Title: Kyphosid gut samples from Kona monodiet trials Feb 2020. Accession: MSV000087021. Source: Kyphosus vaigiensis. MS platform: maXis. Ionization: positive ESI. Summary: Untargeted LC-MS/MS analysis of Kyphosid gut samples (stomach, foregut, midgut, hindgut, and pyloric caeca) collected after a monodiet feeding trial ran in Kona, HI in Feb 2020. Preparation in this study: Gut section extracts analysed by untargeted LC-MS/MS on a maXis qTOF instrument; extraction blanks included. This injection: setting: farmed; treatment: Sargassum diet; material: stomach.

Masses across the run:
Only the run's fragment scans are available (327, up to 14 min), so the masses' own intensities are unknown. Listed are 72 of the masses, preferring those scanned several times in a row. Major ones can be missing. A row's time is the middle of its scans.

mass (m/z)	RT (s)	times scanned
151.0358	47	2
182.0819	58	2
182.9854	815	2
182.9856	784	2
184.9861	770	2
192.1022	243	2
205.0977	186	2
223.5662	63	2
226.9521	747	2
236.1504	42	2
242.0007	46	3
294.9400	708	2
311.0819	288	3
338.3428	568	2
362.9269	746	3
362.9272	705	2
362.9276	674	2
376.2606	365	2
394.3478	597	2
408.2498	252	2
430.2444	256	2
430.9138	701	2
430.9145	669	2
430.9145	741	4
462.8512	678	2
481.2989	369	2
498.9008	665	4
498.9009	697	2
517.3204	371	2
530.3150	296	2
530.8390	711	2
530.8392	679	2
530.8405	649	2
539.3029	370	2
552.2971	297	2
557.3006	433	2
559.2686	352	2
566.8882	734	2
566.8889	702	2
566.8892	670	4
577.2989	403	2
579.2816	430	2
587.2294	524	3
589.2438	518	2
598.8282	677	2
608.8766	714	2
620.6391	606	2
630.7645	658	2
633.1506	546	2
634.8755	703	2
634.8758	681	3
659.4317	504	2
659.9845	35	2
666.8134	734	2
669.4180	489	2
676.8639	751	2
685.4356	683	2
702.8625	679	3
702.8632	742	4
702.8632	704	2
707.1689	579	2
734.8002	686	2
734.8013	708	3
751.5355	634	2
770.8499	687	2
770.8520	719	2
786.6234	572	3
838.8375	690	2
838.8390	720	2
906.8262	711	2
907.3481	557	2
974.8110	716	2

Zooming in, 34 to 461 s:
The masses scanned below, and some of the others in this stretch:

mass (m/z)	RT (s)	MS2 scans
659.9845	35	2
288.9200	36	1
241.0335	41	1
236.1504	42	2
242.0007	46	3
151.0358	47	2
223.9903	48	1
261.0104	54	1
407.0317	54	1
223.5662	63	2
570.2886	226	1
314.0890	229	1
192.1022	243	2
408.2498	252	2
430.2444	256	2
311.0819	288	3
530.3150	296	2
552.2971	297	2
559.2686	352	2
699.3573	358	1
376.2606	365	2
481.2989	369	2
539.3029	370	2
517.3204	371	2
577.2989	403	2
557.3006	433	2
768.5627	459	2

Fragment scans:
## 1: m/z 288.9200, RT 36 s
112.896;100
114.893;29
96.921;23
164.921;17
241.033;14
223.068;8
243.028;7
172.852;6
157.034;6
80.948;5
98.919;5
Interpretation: Reads as inorganic or metal-containing ion. (p = 0.80)

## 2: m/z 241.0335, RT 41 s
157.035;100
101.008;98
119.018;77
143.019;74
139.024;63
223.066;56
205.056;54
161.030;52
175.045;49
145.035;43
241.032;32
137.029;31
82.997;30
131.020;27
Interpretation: Precursor loses HCl to 205.056.

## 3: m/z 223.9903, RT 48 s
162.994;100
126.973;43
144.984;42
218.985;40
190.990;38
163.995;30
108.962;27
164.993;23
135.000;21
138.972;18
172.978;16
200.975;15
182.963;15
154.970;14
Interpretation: Reads as inorganic or metal-containing ion. (p = 0.80)

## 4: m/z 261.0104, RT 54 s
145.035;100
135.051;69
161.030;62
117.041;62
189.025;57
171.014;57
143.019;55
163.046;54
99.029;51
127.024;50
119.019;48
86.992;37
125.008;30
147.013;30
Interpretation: No annotation.

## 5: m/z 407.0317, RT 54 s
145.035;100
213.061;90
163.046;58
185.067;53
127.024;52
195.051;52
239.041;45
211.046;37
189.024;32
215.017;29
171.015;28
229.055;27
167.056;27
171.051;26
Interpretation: Candidate ion formulas, none certain: C11H11N4O13+, score 0.14.

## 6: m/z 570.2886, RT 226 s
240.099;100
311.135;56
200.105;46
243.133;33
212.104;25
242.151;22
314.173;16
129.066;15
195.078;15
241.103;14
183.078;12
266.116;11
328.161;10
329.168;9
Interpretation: Small ions: 129.066 C5H9N2O2+.

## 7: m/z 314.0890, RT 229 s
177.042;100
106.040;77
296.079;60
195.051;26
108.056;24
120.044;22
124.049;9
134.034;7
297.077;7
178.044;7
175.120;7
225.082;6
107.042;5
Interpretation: Likely 4-[(2,4-dioxo-1H-pteridin-6-yl)methylamino]benzoic acid, O=C(O)c1ccc(NCc2cnc3[nH]c(=O)[nH]c(=O)c3n2)cc1 (C14H11N5O4, [M+H]+). (p = 0.75). Class: Pteridines and derivatives.
Candidates for C14H11N5O4 [M+H]+, with the chance of each: 4-[(2,4-dioxo-1H-pteridin-6-yl)methylamino]benzoic acid, O=C(O)c1ccc(NCc2cnc3[nH]c(=O)[nH]c(=O)c3n2)cc1 0.75; none of these 0.25
Assigned peaks: 296.079 = C14H10N5O3+ loss of H2O; 195.051 = C7H7N4O3+; 177.042 = C9H7NO3+•; 134.034 = C6H4N3O+; 120.044 = C7H6NO+; 108.056 = C5H6N3+; 106.040 = C5H4N3+

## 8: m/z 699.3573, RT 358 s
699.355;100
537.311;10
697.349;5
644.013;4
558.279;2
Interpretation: Ion formula probably C33H56NaO14+. A better scan would help confirm this.

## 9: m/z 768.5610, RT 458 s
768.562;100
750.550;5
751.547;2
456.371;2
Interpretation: Ion formula probably C43H78NO10+. (p = 0.67).
Assigned peaks: 768.562 = precursor; 750.550 = C43H76NO9+ loss of H2O

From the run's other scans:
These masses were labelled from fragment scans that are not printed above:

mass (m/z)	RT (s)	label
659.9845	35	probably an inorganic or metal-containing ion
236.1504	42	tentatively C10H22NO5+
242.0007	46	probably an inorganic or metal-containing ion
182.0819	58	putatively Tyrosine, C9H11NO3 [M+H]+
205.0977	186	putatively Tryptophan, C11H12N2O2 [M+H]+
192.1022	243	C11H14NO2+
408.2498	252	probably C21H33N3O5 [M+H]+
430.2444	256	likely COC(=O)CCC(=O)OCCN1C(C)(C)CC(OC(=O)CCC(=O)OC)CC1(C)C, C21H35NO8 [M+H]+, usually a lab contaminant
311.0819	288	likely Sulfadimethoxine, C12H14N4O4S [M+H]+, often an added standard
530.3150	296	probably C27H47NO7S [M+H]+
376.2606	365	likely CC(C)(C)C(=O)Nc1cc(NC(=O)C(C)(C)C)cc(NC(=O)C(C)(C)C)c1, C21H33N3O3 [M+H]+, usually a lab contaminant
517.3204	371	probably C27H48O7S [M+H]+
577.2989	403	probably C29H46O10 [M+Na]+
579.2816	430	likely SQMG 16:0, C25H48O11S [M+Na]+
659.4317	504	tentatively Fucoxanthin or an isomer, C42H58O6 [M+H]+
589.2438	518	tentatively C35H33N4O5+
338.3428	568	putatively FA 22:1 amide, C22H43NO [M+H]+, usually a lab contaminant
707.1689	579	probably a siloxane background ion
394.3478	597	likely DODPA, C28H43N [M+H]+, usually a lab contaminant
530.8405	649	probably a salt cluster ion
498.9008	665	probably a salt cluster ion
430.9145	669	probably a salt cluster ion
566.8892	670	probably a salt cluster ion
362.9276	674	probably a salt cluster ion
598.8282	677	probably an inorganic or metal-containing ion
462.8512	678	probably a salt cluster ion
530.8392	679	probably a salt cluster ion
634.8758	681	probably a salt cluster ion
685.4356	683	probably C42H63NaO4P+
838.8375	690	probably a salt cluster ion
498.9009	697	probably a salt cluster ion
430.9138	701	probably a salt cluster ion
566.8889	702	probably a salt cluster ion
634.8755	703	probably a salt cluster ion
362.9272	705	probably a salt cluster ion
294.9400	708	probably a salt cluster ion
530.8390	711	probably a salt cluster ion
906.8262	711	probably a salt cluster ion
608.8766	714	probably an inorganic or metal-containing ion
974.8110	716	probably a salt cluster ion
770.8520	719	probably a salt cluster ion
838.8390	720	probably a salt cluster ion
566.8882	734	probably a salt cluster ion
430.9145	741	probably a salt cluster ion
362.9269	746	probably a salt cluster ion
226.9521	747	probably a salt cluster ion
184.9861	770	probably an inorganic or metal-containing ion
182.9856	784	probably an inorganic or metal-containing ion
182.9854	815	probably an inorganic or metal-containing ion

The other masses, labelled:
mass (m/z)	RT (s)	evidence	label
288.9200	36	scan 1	probably an inorganic or metal-containing ion
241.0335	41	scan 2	unassigned
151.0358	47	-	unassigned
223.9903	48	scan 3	probably an inorganic or metal-containing ion
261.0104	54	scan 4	unassigned
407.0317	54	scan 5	unassigned
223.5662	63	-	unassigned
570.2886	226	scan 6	unassigned
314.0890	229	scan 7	likely 4-[(2,4-dioxo-1H-pteridin-6-yl)methylamino]benzoic acid, C14H11N5O4 [M+H]+
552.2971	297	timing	probably [M+Na]+ of the molecule that gives 530.3150 (C27H47NO7S)
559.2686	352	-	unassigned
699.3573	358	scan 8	tentatively C33H56NaO14+
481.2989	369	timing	probably [M+H-2H2O]+ of the molecule that gives 517.3204 (C27H48O7S)
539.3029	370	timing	probably [M+Na]+ of the molecule that gives 517.3204 (C27H48O7S)
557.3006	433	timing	probably [M+H]+ of the molecule that gives 579.2816 (likely SQMG 16:0)
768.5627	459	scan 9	tentatively C43H78NO10+
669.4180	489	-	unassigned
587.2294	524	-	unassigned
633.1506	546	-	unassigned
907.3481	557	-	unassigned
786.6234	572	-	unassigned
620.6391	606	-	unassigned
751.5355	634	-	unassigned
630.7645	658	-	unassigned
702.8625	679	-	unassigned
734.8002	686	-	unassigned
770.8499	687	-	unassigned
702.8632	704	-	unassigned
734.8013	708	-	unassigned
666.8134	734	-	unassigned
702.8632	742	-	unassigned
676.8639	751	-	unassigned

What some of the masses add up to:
- At 296 s, 2 masses probably come from one molecule, C27H47NO7S: 530.3150 [M+H]+ and 552.2971 [M+Na]+.
- At 371 s, 3 masses probably come from one molecule, C27H48O7S: 517.3204 [M+H]+, 539.3029 [M+Na]+ and 481.2989 [M+H-2H2O]+.
- At 430 s, 2 masses probably come from one molecule, likely SQMG 16:0 (C25H48O11S): 579.2816 [M+Na]+ and 557.3006 [M+H]+.